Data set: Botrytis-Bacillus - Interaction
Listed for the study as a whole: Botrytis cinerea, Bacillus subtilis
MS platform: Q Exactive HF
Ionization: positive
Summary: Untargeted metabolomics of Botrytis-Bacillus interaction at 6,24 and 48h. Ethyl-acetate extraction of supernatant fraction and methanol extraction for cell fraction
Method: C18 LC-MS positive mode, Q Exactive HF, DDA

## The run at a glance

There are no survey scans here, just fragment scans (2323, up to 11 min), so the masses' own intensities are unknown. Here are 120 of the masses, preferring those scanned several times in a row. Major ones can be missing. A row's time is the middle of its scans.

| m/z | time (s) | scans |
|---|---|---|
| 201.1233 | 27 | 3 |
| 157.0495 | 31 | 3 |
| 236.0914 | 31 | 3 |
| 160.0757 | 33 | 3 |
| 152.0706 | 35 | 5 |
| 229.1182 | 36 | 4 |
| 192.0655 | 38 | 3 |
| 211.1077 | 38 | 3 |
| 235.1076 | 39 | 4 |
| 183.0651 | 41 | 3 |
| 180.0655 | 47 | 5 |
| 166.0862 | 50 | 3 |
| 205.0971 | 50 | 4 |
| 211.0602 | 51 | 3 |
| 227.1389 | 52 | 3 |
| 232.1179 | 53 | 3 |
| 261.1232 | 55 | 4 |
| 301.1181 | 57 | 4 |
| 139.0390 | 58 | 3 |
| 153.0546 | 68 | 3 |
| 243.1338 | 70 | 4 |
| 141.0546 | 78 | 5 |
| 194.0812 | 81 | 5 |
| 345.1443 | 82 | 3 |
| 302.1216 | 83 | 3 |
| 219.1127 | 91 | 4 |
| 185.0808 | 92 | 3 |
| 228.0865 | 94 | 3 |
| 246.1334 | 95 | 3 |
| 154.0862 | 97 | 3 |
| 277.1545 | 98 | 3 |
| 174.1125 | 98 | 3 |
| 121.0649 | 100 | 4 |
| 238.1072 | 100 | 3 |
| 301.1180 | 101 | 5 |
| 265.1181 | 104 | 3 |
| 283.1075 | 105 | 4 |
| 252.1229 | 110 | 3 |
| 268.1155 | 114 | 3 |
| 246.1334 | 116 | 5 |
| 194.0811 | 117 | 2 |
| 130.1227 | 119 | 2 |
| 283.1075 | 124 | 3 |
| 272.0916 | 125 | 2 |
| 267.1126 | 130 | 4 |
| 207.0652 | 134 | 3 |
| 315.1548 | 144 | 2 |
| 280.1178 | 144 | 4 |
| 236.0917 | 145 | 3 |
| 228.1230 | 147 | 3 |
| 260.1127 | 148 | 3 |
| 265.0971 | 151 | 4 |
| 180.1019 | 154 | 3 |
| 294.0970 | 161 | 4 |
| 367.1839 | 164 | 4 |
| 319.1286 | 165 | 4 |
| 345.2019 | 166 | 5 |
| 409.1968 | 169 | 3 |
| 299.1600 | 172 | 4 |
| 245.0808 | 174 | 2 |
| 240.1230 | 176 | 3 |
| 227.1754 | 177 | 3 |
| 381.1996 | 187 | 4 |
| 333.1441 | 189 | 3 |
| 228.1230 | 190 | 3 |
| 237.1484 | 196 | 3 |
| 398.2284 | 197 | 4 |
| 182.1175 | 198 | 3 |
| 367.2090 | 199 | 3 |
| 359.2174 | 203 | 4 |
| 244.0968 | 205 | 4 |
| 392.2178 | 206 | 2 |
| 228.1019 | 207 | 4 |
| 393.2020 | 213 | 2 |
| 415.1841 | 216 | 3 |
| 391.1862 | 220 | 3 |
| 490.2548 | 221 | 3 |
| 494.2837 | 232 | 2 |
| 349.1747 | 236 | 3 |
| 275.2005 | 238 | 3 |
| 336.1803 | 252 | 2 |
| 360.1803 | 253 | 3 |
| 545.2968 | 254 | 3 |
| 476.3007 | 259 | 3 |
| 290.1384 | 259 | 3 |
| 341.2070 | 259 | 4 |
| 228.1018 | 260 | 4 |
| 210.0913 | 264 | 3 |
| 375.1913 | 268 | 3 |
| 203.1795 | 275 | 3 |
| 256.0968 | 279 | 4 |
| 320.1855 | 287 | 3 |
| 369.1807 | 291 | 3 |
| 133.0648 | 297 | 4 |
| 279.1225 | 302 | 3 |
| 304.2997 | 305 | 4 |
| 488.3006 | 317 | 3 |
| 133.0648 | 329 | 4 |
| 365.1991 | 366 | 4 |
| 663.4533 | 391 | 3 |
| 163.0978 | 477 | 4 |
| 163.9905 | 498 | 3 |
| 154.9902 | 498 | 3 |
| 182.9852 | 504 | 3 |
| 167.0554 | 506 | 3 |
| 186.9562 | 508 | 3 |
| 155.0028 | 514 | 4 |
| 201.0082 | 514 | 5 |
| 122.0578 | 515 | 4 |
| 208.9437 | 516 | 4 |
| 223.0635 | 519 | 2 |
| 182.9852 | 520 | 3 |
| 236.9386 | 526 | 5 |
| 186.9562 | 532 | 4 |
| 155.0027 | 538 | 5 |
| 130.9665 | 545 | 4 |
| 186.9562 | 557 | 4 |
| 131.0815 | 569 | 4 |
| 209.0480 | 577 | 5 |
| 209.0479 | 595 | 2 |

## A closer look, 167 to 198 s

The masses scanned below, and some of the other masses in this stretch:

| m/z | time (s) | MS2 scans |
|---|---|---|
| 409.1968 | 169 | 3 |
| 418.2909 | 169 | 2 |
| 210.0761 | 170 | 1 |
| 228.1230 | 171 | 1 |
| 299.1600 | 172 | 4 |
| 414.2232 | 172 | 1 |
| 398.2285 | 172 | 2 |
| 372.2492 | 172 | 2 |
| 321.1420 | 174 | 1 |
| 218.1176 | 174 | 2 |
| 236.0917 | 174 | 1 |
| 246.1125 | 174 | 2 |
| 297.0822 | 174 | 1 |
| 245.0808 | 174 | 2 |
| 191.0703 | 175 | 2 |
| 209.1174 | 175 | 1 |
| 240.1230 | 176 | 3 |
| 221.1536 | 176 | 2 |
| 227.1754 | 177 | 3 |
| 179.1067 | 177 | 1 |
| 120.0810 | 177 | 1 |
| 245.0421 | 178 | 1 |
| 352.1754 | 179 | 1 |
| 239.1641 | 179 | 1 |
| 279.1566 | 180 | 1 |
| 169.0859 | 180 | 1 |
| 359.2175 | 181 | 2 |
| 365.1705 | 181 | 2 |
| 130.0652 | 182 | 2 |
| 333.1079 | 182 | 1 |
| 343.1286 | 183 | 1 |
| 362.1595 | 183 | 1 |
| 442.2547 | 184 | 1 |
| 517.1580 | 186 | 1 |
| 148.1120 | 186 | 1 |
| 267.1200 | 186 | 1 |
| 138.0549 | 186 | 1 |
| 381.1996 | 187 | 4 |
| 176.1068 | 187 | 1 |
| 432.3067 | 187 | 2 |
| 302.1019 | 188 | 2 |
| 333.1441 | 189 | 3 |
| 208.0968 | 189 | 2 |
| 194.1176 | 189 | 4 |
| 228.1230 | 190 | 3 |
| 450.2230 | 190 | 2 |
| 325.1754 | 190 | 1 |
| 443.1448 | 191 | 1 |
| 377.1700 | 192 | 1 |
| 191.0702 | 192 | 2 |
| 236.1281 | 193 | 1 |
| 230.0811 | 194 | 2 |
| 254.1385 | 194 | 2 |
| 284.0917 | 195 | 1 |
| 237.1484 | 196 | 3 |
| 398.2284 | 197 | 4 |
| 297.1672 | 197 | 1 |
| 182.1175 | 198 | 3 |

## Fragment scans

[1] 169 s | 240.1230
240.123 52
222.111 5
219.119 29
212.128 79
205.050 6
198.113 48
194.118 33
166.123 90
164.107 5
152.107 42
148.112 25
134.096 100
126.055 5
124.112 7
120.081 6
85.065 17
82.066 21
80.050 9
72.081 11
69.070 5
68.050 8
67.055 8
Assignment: Ion C12H18NO4+, likely [M+H]+ of C12H17NO4; structure open.
Annotated peaks:
- 67.055: C5H7+
- 68.050: C4H6N+
- 69.070: C5H9+
- 72.081: C4H10N+
- 80.050: C5H6N+
- 82.066: C5H8N+
- 85.065: C5H9O+
- 120.081: C8H10N+
- 124.112: C8H14N+
- 126.055: C6H8NO2+
- 134.096: C9H12N+
- 148.112: C10H14N+
- 152.107: C9H14NO+
- 164.107: C10H14NO+
- 166.123: C10H16NO+
- 194.118: C11H16NO2+
- 198.113: C10H16NO3+
- 212.128: C11H18NO3+
- 240.123: precursor

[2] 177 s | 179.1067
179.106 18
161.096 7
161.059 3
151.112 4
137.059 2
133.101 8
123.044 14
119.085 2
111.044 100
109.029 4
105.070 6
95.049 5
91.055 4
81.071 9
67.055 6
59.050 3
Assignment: Ion formula C11H15O2+; adduct and structure open.
Annotated peaks:
- 67.055: C5H7+
- 81.071: C6H9+
- 95.049: C6H7O+
- 105.070: C8H9+
- 111.044: C6H7O2+
- 123.044: C7H7O2+
- 133.101: C10H13+
- 161.096: C11H13O+
- 179.106: precursor

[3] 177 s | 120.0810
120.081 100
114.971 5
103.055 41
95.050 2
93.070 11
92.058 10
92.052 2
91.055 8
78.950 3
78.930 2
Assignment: Ion formula C8H10N+; adduct and structure open.
Annotated peaks:
- 91.055: C7H7+
- 93.070: C7H9+
- 103.055: C8H7+
- 120.081: precursor

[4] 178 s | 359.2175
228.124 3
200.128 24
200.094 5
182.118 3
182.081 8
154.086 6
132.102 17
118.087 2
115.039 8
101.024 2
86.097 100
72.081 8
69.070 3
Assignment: Ion C17H31N2O6+, likely [M+H]+ of C17H30N2O6; structure open.
Possible structures for C17H30N2O6 [M+H]+ (probability):
- 0.12 CCC(C)C(NC(=O)C(NC(=O)CCCC(=O)O)C(C)CC)C(=O)O (in silico)
- 0.88 none of these
Annotated peaks:
- 72.081: C4H10N+
- 86.097: C5H12N+
- 115.039: C5H7O3+
- 132.102: C6H14NO2+
- 154.086: C8H12NO2+
- 182.081: C9H12NO3+
- 200.128: C10H18NO3+

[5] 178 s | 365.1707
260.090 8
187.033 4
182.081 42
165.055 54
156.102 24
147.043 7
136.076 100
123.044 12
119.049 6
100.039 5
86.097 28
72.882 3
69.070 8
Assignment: Ion C18H25N2O6+, likely [M+H]+ of C18H24N2O6; structure open. Class: Carboxylic acids and derivatives.
Annotated peaks:
- 69.070: C5H9+
- 86.097: C5H12N+
- 100.039: C4H6NO2+
- 119.049: C8H7O+
- 123.044: C7H7O2+
- 136.076: C8H10NO+
- 147.043: C9H7O2+
- 156.102: C8H14NO2+
- 165.055: C9H9O3+
- 182.081: C9H12NO3+

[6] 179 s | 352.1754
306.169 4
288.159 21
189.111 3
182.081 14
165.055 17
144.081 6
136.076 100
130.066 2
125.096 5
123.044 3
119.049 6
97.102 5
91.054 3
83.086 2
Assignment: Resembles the [M+H]+ spectrum of 3-hydroxynonanoyl tyrosine (CCCCCCC(O)CC(=O)NC(Cc1ccc(O)cc1)C(=O)O, m/z 338.1962); the precursor differs by +O -H2. 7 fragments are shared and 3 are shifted. So [M+H]+ of C18H25NO6. The scaffold is a hypothesis.
Annotated peaks:
- 83.086: C6H11+
- 97.102: C7H13+
- 119.049: C8H7O+
- 123.044: C7H7O2+
- 125.096: C8H13O+
- 136.076: C8H10NO+
- 165.055: C9H9O3+
- 182.081: C9H12NO3+

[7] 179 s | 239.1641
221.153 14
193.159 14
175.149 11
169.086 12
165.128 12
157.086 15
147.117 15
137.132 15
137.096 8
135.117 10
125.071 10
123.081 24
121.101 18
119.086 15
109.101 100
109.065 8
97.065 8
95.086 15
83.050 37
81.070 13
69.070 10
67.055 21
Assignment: Ion formula C14H23O3+; adduct and structure open.
Annotated peaks:
- 67.055: C5H7+
- 69.070: C5H9+
- 81.070: C6H9+
- 83.050: C5H7O+
- 95.086: C7H11+
- 97.065: C6H9O+
- 109.065: C7H9O+
- 109.101: C8H13+
- 119.086: C9H11+
- 121.101: C9H13+
- 123.081: C8H11O+
- 135.117: C10H15+
- 137.096: C9H13O+
- 137.132: C10H17+
- 147.117: C11H15+
- 157.086: C8H13O3+
- 165.128: C11H17O+
- 169.086: C9H13O3+
- 175.149: C13H19+
- 193.159: C13H21O+
- 221.153: C14H21O2+

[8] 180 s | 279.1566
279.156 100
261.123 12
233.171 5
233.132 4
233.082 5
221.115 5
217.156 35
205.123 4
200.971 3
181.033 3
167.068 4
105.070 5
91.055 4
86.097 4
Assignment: Low-mass fragments fit 86.097 C5H12N+. No confident formula. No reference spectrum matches.

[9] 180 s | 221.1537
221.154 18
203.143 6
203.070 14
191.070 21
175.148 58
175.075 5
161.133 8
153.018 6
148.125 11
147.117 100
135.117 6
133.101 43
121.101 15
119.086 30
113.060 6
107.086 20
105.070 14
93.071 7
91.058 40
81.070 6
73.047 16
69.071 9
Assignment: Ion formula C14H21O2+; adduct and structure open.
Annotated peaks:
- 69.071: C5H9+
- 81.070: C6H9+
- 93.071: C7H9+
- 105.070: C8H9+
- 107.086: C8H11+
- 113.060: C6H9O2+
- 119.086: C9H11+
- 121.101: C9H13+
- 133.101: C10H13+
- 135.117: C10H15+
- 147.117: C11H15+
- 148.125: C11H16+•
- 161.133: C12H17+
- 175.148: C13H19+
- 203.143: C14H19O+
- 221.154: precursor

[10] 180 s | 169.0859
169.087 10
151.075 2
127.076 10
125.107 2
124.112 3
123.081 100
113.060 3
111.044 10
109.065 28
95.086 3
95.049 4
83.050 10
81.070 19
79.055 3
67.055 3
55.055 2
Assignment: Ion formula C9H13O3+; adduct and structure open.
Possible structures for C9H12O3 [M+H]+ (probability):
- 0.06 3-methyl-2-(3-oxobutyl)-2H-furan-5-one, CC(=O)CCC1OC(=O)C=C1C
- 0.04 Epoxyoxophorone, CC1(C)CC(=O)C2OC2(C)C1=O
- 0.03 2-(3-oxobutyl)cyclopentane-1,3-dione, CC(=O)CCC1C(=O)CCC1=O
- 0.03 CC(=O)CCC1=C(C)COC1=O (in silico)
- 0.84 none of these
Annotated peaks:
- 81.070: C6H9+
- 83.050: C5H7O+
- 95.049: C6H7O+
- 109.065: C7H9O+
- 111.044: C6H7O2+
- 123.081: C8H11O+
- 127.076: C7H11O2+
- 169.087: precursor

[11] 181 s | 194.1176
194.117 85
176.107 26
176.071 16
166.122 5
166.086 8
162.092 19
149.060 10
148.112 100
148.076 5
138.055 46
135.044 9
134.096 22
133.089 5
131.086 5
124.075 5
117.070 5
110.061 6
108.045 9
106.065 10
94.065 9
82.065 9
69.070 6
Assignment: Ion formula C11H16NO2+; adduct and structure open.
Annotated peaks:
- 69.070: C5H9+
- 82.065: C5H8N+
- 94.065: C6H8N+
- 106.065: C7H8N+
- 108.045: C6H6NO+
- 110.061: C6H8NO+
- 117.070: C9H9+
- 124.075: C7H10NO+
- 131.086: C10H11+
- 134.096: C9H12N+
- 135.044: C8H7O2+
- 138.055: C7H8NO2+
- 148.076: C9H10NO+
- 148.112: C10H14N+
- 149.060: C9H9O2+
- 162.092: C10H12NO+
- 166.086: C9H12NO2+
- 166.122: C10H16NO+
- 176.107: C11H14NO+
- 194.117: precursor

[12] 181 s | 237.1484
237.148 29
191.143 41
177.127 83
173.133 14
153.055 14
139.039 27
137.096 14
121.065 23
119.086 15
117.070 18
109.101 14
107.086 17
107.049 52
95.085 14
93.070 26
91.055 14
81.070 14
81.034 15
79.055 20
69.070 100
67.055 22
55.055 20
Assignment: Ion formula C14H21O3+; adduct and structure open.
Annotated peaks:
- 55.055: C4H7+
- 67.055: C5H7+
- 69.070: C5H9+
- 79.055: C6H7+
- 81.034: C5H5O+
- 81.070: C6H9+
- 91.055: C7H7+
- 93.070: C7H9+
- 95.085: C7H11+
- 107.049: C7H7O+
- 107.086: C8H11+
- 109.101: C8H13+
- 117.070: C9H9+
- 119.086: C9H11+
- 121.065: C8H9O+
- 137.096: C9H13O+
- 139.039: C7H7O3+
- 153.055: C8H9O3+
- 173.133: C13H17+
- 177.127: C12H17O+
- 191.143: C13H19O+
- 237.148: precursor

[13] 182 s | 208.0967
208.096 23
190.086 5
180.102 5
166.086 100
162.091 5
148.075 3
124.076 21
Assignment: Ion C11H14NO3+, likely [M+H]+ of C11H13NO3; structure open.
Annotated peaks:
- 124.076: C7H10NO+
- 162.091: C10H12NO+
- 166.086: C9H12NO2+
- 180.102: C10H14NO2+
- 190.086: C11H12NO2+
- 208.096: precursor

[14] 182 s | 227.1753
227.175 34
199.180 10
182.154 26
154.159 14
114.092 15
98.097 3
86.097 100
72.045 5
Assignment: Ion formula C12H23N2O2+; adduct and structure open. Class: Carboxylic acids and derivatives.
Annotated peaks:
- 72.045: C3H6NO+
- 86.097: C5H12N+
- 114.092: C6H12NO+
- 154.159: C10H20N+
- 182.154: C11H20NO+
- 199.180: C11H23N2O+
- 227.175: precursor

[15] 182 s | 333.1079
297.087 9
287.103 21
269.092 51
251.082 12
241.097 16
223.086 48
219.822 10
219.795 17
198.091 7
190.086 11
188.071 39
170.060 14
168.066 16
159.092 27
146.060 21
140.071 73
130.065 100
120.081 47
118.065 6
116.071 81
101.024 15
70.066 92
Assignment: Ion C16H17N2O6+, likely [M+H]+ of C16H16N2O6; structure open. Class: Carboxylic acids and derivatives.
Possible structures for C16H16N2O6 [M+H]+ (probability):
- 0.16 O=C(O)CCC(=O)C(=O)NC(Cc1c[nH]c2ccccc12)C(=O)O (in silico)
- 0.84 none of these
Annotated peaks:
- 70.066: C4H8N+
- 101.024: C4H5O3+
- 116.071: C5H10NO2+
- 118.065: C8H8N+
- 120.081: C8H10N+
- 130.065: C9H8N+
- 140.071: C7H10NO2+
- 146.060: C9H8NO+
- 159.092: C10H11N2+
- 168.066: C8H10NO3+
- 170.060: C11H8NO+
- 188.071: C11H10NO2+
- 198.091: C13H12NO+
- 223.086: C14H11N2O+
- 241.097: C14H13N2O2+
- 251.082: C15H11N2O2+
- 269.092: C15H13N2O3+
- 287.103: C15H15N2O4+
- 297.087: C16H13N2O4+

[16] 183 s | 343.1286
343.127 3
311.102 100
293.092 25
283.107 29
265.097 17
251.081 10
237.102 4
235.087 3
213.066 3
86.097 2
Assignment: Ion C18H19N2O5+, likely [M+H]+ of C18H18N2O5; structure open.
Annotated peaks:
- 251.081: C15H11N2O2+
- 265.097: C16H13N2O2+
- 283.107: C16H15N2O3+
- 293.092: C17H13N2O3+
- 311.102: C17H15N2O4+
- 343.127: precursor

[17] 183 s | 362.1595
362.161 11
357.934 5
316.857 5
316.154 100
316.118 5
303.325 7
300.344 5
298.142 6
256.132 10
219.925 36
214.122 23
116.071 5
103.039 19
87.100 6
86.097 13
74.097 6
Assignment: Ion C19H24NO6+, likely [M+H]+ of C19H23NO6; structure open. Class: Carboxylic acids and derivatives.
Possible structures for C19H23NO6 [M+H]+ (probability):
- 0.16 CCC(C)C(NC(=O)COc1ccc2c(C)c(C)c(=O)oc2c1)C(=O)O
- 0.14 Cc1cc(=O)oc2cc(OC(C)C(=O)NC(CC(C)C)C(=O)O)ccc12
- 0.06 N-{[(3,4-dimethyl-2-oxo-2H-chromen-7-yl)oxy]acetyl}-leucine, Cc1c(C)c2ccc(OCC(=O)NC(CC(C)C)C(=O)O)cc2oc1=O
- 0.64 none of these
Annotated peaks:
- 74.097: C4H12N+
- 86.097: C5H12N+
- 103.039: C4H7O3+
- 116.071: C5H10NO2+
- 214.122: C14H16NO+
- 316.118: C17H18NO5+
- 316.154: C18H22NO4+
- 362.161: precursor

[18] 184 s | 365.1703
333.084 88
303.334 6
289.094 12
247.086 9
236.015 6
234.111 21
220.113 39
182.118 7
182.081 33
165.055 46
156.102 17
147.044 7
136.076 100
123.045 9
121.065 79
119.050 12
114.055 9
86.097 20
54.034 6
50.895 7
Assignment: Ion C18H25N2O6+, likely [M+H]+ of C18H24N2O6; structure open. Class: Carboxylic acids and derivatives. This scan alone may not settle the call.
Annotated peaks:
- 54.034: C3H4N+
- 86.097: C5H12N+
- 114.055: C5H8NO2+
- 119.050: C8H7O+
- 121.065: C8H9O+
- 123.045: C7H7O2+
- 136.076: C8H10NO+
- 147.044: C9H7O2+
- 156.102: C8H14NO2+
- 165.055: C9H9O3+
- 182.081: C9H12NO3+
- 182.118: C10H16NO2+
- 220.113: C16H14N+
- 247.086: C16H11N2O+

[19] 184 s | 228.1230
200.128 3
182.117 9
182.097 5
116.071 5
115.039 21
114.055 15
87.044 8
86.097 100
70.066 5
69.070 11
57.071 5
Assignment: Ion formula C11H18NO4+; adduct and structure open. Class: Carboxylic acids and derivatives.
Annotated peaks:
- 57.071: C4H9+
- 69.070: C5H9+
- 70.066: C4H8N+
- 86.097: C5H12N+
- 87.044: C4H7O2+
- 114.055: C5H8NO2+
- 115.039: C5H7O3+
- 116.071: C5H10NO2+
- 182.117: C10H16NO2+

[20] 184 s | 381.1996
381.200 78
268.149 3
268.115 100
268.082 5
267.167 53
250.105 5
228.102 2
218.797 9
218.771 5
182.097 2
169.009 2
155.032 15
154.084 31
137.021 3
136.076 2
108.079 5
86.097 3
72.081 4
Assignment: Ion C17H30N2NaO6+, likely [M+Na]+ of C17H30N2O6; structure open. Class: Carboxylic acids and derivatives.
Possible structures for C17H30N2O6 [M+Na]+ (probability):
- 0.14 CC(C)CC(NC(=O)C(CC(C)C)NC(=O)CCCC(=O)O)C(=O)O (in silico)
- 0.03 CCC(C)C(NC(=O)C(CC(C)C)NC(=O)CCCC(=O)O)C(=O)O (in silico)
- 0.83 none of these
Annotated peaks:
- 108.079: C5H11NNa+
- 154.084: C6H13NNaO2+
- 155.032: C5H8NaO4+
- 250.105: C11H17NNaO4+
- 267.167: C12H24N2NaO3+
- 268.115: C11H19NNaO5+
- 381.200: precursor

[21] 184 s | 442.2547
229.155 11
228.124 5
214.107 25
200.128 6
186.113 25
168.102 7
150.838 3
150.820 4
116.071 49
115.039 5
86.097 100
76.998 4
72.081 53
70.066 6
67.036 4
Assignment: Ion C21H36N3O7+, likely [M+H]+ of C21H35N3O7; structure open. Class: Carboxylic acids and derivatives.
Annotated peaks:
- 70.066: C4H8N+
- 72.081: C4H10N+
- 86.097: C5H12N+
- 115.039: C5H7O3+
- 116.071: C5H10NO2+
- 168.102: C9H14NO2+
- 186.113: C9H16NO3+
- 200.128: C10H18NO3+
- 214.107: C10H16NO4+
- 228.124: C11H18NO4+
- 229.155: C11H21N2O3+

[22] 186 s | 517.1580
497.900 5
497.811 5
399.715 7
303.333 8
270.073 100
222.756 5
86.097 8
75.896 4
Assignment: Ion formula probably C26H24F3N2O6+.
Annotated peaks:
- 86.097: C5H12N+

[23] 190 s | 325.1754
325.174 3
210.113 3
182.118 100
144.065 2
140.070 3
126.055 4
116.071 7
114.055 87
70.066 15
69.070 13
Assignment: Ion formula probably C16H25N2O5+. This ion alone may not settle the call.
Annotated peaks:
- 69.070: C5H9+
- 70.066: C4H8N+
- 114.055: C5H8NO2+
- 116.071: C5H10NO2+
- 182.118: C10H16NO2+
- 325.174: precursor

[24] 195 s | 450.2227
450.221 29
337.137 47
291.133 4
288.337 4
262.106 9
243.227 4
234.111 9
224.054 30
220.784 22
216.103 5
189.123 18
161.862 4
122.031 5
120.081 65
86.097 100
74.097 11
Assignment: Ion C22H32N3O7+, likely [M+H]+ of C22H31N3O7; structure open. This scan alone may not settle the call.
Annotated peaks:
- 74.097: C4H12N+
- 86.097: C5H12N+
- 120.081: C8H10N+
- 189.123: C8H17N2O3+
- 216.103: C13H14NO2+
- 450.221: precursor

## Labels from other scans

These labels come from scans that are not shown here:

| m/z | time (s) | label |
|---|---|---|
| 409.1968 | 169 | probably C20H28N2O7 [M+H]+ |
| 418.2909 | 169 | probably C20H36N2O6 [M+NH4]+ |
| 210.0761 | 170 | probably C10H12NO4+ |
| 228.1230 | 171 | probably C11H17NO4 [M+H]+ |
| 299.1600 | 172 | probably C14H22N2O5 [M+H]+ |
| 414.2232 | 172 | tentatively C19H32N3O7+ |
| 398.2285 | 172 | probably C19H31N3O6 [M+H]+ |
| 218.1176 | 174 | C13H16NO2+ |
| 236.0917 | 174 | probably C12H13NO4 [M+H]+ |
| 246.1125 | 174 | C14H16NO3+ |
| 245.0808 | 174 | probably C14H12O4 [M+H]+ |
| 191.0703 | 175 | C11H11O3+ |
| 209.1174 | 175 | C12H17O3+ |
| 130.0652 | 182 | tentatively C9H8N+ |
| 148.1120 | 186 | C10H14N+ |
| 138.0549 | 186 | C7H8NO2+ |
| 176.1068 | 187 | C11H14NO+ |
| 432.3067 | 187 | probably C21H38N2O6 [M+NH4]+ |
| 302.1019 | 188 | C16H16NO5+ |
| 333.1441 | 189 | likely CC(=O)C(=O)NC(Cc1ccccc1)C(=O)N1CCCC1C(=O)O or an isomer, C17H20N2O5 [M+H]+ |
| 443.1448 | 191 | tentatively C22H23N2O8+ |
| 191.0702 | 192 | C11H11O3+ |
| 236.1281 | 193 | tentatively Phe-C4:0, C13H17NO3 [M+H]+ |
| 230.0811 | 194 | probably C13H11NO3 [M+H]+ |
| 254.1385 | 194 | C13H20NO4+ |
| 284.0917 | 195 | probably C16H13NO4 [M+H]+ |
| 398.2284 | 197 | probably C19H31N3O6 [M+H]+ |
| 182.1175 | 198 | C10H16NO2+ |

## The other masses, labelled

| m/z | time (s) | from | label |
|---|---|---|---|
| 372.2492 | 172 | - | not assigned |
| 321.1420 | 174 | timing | probably [M+Na]+ of the molecule that gives 299.1600 (C14H22N2O5) |
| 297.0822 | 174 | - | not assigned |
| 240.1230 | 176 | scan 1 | probably C12H17NO4 [M+H]+ |
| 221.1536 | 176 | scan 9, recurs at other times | C14H21O2+ (perhaps background, or a peak's tail) |
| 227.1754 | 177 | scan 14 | C12H23N2O2+ |
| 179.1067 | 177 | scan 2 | C11H15O2+ |
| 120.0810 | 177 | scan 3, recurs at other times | C8H10N+ (perhaps background, or a peak's tail) |
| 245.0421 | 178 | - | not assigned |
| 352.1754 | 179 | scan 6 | probably C18H25NO6 [M+H]+ |
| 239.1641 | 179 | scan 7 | C14H23O3+ |
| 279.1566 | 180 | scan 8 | not assigned |
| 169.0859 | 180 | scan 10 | C9H13O3+ |
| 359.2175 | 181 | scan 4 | probably C17H30N2O6 [M+H]+ |
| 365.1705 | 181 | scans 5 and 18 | probably C18H24N2O6 [M+H]+ |
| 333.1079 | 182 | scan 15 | probably C16H16N2O6 [M+H]+ |
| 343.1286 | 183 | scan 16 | probably C18H18N2O5 [M+H]+ |
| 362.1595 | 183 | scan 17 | probably C19H23NO6 [M+H]+ |
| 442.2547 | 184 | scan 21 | probably C21H35N3O7 [M+H]+ |
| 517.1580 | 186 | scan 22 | tentatively C26H24F3N2O6+ |
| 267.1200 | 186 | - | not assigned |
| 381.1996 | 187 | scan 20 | probably C17H30N2O6 [M+Na]+ |
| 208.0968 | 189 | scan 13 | probably C11H13NO3 [M+H]+ |
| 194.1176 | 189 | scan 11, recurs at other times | C11H16NO2+ (perhaps background, or a peak's tail) |
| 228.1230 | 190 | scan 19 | C11H18NO4+ |
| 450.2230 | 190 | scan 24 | probably C22H31N3O7 [M+H]+ |
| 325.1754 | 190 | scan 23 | tentatively C16H25N2O5+ |
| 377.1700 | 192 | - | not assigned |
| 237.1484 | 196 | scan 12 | C14H21O3+ |
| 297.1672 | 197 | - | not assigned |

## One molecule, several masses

- At 172 s, 2 masses probably come from one molecule, C14H22N2O5: 299.1600 [M+H]+ and 321.1420 [M+Na]+.